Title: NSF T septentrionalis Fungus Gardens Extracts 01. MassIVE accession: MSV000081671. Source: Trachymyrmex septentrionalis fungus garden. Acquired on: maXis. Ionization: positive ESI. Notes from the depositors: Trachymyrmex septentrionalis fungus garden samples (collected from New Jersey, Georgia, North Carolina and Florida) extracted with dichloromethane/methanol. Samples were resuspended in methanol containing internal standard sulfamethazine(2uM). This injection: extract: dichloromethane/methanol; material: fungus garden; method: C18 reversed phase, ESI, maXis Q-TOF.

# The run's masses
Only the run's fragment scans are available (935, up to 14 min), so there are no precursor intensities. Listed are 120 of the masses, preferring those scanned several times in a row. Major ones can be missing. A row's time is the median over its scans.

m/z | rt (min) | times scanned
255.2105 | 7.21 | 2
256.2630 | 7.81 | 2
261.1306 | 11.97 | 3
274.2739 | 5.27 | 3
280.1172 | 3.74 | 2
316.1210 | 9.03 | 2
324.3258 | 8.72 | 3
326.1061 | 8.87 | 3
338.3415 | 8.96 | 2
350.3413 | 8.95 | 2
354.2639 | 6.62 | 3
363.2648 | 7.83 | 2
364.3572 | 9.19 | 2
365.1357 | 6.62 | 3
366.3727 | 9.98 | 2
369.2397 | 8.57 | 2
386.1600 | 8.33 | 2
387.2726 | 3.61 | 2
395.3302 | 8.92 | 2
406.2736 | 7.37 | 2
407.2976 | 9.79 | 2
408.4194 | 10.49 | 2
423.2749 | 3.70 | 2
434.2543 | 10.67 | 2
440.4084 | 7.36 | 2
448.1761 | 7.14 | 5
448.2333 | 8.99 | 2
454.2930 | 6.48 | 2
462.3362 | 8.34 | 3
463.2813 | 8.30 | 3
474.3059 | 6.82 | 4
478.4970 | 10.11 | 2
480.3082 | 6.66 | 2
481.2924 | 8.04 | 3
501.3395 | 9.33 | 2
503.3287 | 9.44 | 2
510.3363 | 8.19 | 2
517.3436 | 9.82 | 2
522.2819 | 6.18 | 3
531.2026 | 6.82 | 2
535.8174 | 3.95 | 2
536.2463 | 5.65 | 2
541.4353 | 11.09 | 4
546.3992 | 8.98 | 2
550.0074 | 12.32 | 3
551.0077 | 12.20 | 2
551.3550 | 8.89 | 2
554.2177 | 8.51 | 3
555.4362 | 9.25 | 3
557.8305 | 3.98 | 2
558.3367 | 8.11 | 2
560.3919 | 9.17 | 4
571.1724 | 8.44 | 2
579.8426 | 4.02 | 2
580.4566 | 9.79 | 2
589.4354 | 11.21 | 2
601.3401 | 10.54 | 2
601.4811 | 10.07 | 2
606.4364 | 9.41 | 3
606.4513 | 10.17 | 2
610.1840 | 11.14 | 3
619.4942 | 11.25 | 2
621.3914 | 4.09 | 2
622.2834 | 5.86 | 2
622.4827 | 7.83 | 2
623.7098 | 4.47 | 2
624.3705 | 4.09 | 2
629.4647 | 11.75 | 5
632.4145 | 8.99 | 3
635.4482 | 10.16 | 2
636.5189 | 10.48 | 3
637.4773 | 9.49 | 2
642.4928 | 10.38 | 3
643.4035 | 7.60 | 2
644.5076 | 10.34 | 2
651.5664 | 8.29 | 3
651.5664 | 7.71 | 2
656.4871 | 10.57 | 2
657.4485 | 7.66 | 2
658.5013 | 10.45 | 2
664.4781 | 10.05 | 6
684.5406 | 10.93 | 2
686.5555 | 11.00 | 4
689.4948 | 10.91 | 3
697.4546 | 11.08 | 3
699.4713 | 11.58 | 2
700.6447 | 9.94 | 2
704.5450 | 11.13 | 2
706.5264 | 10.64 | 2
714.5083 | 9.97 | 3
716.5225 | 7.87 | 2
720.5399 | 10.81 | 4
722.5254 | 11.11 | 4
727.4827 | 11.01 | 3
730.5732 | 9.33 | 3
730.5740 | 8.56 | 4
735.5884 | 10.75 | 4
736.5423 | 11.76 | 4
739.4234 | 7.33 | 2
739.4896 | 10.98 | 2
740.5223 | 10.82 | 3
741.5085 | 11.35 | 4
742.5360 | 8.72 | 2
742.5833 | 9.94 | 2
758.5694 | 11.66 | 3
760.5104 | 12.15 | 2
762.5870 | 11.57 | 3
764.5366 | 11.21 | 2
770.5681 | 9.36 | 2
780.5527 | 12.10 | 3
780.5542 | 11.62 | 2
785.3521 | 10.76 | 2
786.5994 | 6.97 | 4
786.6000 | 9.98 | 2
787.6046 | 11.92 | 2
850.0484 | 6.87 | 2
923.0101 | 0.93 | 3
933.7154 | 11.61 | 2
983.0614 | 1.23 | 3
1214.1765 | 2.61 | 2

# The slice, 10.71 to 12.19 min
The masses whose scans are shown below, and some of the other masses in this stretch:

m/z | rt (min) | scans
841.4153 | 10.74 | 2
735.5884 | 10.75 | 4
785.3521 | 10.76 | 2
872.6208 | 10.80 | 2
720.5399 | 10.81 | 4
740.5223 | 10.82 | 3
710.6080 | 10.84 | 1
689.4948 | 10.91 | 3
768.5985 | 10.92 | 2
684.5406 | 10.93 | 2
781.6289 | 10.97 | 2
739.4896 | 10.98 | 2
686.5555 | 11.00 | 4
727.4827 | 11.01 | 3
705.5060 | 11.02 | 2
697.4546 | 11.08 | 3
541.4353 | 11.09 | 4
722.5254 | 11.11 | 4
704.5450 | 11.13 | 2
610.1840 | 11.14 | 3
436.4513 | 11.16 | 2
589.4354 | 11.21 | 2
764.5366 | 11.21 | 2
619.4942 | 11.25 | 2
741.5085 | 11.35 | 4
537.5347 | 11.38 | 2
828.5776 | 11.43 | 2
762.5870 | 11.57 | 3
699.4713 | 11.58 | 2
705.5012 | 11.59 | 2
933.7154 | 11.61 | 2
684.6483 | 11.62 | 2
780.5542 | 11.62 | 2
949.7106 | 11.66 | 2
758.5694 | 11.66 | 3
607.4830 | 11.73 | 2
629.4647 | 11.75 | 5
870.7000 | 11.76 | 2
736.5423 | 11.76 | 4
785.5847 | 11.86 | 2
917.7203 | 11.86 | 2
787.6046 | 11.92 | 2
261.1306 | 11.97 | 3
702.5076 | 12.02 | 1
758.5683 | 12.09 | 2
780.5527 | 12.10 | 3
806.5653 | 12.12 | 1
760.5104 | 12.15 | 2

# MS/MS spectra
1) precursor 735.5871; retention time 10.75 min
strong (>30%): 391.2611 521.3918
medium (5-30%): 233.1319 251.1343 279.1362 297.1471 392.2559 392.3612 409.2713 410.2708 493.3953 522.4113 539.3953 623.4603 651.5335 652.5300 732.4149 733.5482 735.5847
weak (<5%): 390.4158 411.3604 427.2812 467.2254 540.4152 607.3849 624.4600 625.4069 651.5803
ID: Tentative composition C43H79N2O7+.
Assigned peaks:
- 233.1319 C18H17+
- 297.1471 C19H21O3+
- 391.2611 C27H35O2+
- 392.2559 C23H36O5+•
- 409.2713 C22H37N2O5+
- 539.3953 C31H55O7+ loss of C12H24N2
- 623.4603 C35H63N2O7+ loss of C8H16
- 652.5300 C42H70NO4+
- 735.5847 C43H79N2O7+ (precursor)

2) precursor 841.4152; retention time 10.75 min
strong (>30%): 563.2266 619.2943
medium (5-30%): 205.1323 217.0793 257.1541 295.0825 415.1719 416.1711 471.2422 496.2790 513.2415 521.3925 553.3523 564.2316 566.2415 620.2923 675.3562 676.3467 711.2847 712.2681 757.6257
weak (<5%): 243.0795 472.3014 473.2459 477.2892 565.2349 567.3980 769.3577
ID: Tentative composition C49H61O12+. This scan alone may not settle the call.

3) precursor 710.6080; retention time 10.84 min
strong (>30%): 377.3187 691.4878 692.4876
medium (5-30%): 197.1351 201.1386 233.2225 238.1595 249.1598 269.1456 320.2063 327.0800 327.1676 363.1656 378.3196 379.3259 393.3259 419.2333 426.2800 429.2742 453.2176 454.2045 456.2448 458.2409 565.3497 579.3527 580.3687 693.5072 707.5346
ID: Tentative composition C46H80NO4+. Much of the strong signal is not assigned to this ion.

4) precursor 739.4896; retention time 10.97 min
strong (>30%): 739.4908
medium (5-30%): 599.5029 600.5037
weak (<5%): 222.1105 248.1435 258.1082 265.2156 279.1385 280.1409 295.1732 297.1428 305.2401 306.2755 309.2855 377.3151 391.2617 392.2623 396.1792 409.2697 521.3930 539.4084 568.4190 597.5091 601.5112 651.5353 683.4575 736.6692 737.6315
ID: Tentative composition C41H72O9P+. This ion alone may not settle the call.
Assigned peaks:
- 265.2156 C17H29O2+
- 279.1385 C19H19O2+
- 409.2697 C20H42O6P+
- 597.5091 C36H69O6+ loss of C5H3O3P
- 599.5029 C39H67O4+ loss of C2H5O5P
- 739.4908 C41H72O9P+ (precursor)

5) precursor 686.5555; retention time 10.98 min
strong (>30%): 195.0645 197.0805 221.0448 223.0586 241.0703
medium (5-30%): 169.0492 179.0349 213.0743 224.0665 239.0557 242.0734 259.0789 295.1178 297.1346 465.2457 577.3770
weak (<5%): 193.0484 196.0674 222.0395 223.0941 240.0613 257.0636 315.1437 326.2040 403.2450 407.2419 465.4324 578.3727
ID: Tentative composition C39H76NO8+. This scan alone may not settle the call.
Assigned peaks:
- 169.0492 C8H9O4+
- 195.0645 C10H11O4+
- 197.0805 C10H13O4+
- 221.0448 C11H9O5+
- 239.0557 C11H11O6+
- 241.0703 C11H13O6+
- 295.1178 C15H19O6+
- 315.1437 C15H23O7+

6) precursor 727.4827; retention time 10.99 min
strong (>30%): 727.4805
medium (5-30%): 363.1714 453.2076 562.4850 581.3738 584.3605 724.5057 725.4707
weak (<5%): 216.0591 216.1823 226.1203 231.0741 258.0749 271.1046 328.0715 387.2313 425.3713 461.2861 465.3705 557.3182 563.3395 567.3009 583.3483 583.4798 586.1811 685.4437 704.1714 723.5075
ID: Tentative composition C45H69NaO4P+. This ion alone may not settle the call.

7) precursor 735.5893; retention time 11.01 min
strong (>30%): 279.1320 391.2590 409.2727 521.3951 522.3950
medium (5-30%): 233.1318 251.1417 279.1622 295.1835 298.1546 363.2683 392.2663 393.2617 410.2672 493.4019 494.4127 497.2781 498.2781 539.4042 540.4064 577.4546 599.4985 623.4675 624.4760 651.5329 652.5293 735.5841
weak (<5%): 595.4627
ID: Tentative composition C43H79N2O7+.
Assigned peaks:
- 233.1318 C18H17+
- 251.1417 C18H19O+
- 363.2683 C26H35O+
- 391.2590 C22H35N2O4+
- 392.2663 C22H36N2O4+•
- 493.4019 C29H53N2O4+
- 521.3951 C30H53N2O5+
- 539.4042 C30H55N2O6+ loss of C13H24O
- 577.4546 C34H61N2O5+ loss of C9H18O2
- 599.4985 C34H67N2O6+ loss of C9H12O
- 652.5293 C42H70NO4+
- 735.5841 C43H79N2O7+ (precursor)

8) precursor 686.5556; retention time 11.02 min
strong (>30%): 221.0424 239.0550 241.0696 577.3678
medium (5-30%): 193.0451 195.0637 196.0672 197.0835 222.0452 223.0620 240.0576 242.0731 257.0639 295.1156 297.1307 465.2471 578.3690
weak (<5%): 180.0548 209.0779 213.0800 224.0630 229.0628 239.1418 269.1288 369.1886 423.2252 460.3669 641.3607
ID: Tentative composition C39H76NO8+. This scan alone may not settle the call.

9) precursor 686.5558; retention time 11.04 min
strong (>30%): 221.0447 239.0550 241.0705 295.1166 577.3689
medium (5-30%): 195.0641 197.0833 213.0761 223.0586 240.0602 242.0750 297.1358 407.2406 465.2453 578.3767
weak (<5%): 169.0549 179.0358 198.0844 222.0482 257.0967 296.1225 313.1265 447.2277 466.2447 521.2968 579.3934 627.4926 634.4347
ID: Tentative composition C39H76NO8+. This scan alone may not settle the call.
Assigned peaks:
- 195.0641 C10H11O4+
- 213.0761 C10H13O5+
- 221.0447 C11H9O5+
- 239.0550 C11H11O6+
- 241.0705 C11H13O6+
- 295.1166 C15H19O6+

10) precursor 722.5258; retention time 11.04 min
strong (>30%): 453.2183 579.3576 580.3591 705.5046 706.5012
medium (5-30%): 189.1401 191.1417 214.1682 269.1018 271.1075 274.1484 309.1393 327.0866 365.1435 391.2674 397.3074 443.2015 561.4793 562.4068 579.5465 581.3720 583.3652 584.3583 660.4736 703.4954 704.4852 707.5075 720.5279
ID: Tentative composition C45H73NO4P+. This ion alone may not settle the call.

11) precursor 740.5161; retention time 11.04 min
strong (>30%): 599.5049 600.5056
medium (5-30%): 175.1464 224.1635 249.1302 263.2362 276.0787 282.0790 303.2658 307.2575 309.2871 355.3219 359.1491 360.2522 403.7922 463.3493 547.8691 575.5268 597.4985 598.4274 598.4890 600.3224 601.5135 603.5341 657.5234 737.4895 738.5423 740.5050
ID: Tentative composition C39H76NNaO8P+. This ion alone may not settle the call.
Assigned peaks:
- 224.1635 C13H22NO2+
- 263.2362 C18H31O+
- 303.2658 C19H36NaO+
- 355.3219 C22H43O3+
- 600.5056 C33H72NNaO4P+ loss of C6H4O4
- 601.5135 C37H70NaO4+ loss of C2H6NO4P
- 657.5234 C38H74O6P+ loss of CH2NNaO2

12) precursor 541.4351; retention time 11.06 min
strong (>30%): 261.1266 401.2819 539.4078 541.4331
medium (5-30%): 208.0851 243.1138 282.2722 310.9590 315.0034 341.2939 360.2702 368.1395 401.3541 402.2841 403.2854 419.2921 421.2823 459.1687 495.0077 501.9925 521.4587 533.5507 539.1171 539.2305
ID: Tentative composition C30H63NaO4P+. This scan alone may not settle the call.

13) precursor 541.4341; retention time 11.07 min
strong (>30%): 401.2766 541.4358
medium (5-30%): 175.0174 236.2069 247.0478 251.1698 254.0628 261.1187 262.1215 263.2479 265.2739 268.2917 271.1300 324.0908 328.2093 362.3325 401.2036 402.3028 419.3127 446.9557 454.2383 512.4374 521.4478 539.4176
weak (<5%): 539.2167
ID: Tentative composition C30H63NaO4P+. This scan alone may not settle the call.

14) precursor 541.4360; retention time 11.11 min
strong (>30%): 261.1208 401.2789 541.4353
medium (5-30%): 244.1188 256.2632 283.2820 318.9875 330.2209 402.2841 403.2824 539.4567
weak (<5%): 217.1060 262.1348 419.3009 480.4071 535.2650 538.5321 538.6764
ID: Tentative composition C30H63NaO4P+. This scan alone may not settle the call.
Assigned peaks:
- 401.2789 C20H43NaO4P+ loss of C10H20
- 541.4353 C30H63NaO4P+ (precursor)

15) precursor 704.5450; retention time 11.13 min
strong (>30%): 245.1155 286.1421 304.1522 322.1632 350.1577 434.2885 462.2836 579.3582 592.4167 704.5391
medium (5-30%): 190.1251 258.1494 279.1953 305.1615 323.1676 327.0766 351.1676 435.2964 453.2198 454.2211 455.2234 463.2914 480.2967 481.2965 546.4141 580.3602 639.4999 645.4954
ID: Formula candidates: C42H74NO7+, score 0.62. If right, neutral C42H73NO7, [M+H]+. Under C42H74NO7+: peaks explained: 639.4999 C41H67O5+, 546.4141 C33H56NO5+, 480.2967 C26H42NO7+, 462.2836 C26H40NO6+, 434.2885 C25H40NO5+, 322.1632 C17H24NO5+, 286.1421 C17H20NO3+, 279.1953 C17H27O3+, 258.1494 C16H20NO2+. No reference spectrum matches.

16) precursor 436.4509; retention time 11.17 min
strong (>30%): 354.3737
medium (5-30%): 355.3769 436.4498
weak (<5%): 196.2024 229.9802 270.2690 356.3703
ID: The ion is C29H58NO+. This scan alone may not settle the call.
Assigned peaks:
- 354.3737 C23H48NO+ loss of C6H10
- 436.4498 C29H58NO+ (precursor)

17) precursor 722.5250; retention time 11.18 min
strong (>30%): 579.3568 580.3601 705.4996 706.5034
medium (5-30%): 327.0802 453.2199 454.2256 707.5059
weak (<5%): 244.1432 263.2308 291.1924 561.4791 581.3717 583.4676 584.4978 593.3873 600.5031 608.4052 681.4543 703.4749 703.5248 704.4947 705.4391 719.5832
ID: Mass differences fit NH3 to 705.4996. Formula candidates: C47H68N3O3+, score 0.77. Under C47H68N3O3+: peaks explained: 705.4996 C47H65N2O3+, 579.3568 C38H47N2O3+. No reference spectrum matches.

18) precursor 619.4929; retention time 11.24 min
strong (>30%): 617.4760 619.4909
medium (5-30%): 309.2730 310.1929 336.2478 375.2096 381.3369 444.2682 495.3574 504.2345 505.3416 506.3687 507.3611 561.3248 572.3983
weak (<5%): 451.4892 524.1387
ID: Tentative composition C38H67O6+.

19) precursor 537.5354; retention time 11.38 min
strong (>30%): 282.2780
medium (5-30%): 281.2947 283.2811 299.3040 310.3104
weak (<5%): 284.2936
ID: [M+H]+ of C34H68N2O2; a weak lead is N-[2-(hexadecanoylamino)ethyl]hexadecanamide, CCCCCCCCCCCCCCCC(=O)NCCNC(=O)CCCCCCCCCCCCCCC or something close to it. Likely class: Fatty Acyls.
Assigned peaks:
- 281.2947 C18H37N2+
- 282.2780 C18H36NO+
- 299.3040 C18H39N2O+
- 310.3104 C20H40NO+

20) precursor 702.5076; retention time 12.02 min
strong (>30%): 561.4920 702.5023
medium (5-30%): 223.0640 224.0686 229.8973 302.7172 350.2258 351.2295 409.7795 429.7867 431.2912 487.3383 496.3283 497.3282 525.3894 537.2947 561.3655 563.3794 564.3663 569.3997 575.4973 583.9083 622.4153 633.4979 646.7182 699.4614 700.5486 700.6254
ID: Tentative composition C38H73NO8P+.

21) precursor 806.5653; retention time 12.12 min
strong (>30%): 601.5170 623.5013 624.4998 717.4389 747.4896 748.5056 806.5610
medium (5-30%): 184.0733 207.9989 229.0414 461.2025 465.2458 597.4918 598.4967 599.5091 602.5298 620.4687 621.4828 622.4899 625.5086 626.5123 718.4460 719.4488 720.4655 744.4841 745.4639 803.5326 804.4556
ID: Tentative composition C44H82NNaO8P+.
Assigned peaks:
- 207.9989 C3H8NNaO6P+
- 602.5298 C42H68NO+
- 622.4899 C35H70NNaO4P+ loss of C9H12O4
- 747.4896 C41H73NaO8P+ loss of C3H9N
- 806.5610 C44H82NNaO8P+ (precursor)

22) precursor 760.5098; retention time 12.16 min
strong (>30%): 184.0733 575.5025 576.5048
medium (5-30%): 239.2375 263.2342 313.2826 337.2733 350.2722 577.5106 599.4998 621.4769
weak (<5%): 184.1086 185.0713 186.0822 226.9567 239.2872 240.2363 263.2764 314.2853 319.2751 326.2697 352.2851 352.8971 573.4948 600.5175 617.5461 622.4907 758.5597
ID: [M+H]+ of PS 34:2, C40H74NO10P (rule-based lipid annotation).
Assigned peaks:
- 239.2375 C16H31O+
- 337.2733 C21H37O3+
- 575.5025 C37H67O4+ loss of C3H8NO6P

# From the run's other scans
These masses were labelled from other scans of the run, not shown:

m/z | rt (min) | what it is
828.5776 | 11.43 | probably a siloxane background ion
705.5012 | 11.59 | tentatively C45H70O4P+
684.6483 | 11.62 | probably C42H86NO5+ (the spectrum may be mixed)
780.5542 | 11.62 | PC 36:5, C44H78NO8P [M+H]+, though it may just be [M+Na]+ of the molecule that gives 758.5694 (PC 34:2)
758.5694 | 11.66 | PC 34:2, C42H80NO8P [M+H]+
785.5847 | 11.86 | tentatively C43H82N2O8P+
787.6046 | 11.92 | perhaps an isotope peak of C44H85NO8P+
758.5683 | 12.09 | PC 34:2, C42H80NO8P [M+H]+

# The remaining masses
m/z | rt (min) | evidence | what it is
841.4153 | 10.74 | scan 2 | tentatively C49H61O12+
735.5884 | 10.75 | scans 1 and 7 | tentatively C43H79N2O7+
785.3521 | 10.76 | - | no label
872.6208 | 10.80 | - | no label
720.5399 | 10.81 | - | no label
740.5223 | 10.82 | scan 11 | tentatively C39H76NNaO8P+
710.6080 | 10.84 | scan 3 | tentatively C46H80NO4+ (the spectrum may be mixed)
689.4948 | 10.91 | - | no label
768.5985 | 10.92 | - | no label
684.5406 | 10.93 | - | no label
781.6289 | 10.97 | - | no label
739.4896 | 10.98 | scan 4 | tentatively C41H72O9P+
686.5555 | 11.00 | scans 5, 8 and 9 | tentatively C39H76NO8+
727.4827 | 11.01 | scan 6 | tentatively C45H69NaO4P+
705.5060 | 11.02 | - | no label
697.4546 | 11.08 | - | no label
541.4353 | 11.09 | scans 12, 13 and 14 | tentatively C30H63NaO4P+
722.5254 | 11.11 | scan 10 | tentatively C45H73NO4P+
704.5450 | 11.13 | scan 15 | no label
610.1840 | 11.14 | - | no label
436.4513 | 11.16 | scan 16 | probably C29H58NO+
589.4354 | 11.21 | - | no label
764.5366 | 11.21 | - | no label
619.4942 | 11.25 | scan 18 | tentatively C38H67O6+
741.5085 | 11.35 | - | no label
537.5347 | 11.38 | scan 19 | tentatively N-[2-(hexadecanoylamino)ethyl]hexadecanamide or an isomer, C34H68N2O2 [M+H]+, usually a lab contaminant
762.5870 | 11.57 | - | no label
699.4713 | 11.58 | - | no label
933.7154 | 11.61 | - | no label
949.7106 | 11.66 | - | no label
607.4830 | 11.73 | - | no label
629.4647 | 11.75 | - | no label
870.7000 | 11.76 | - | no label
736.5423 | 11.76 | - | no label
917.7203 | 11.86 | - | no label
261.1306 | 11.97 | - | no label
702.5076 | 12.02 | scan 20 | tentatively C38H73NO8P+
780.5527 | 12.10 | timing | probably [M+Na]+ of the molecule that gives 758.5683 (PC 34:2)
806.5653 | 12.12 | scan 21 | tentatively C44H82NNaO8P+
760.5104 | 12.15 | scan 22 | PS 34:2, C40H74NO10P [M+H]+

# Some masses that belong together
- At 12.09 min, 2 masses probably come from one molecule, PC 34:2 (C42H80NO8P): 758.5683 [M+H]+ and 780.5527 [M+Na]+.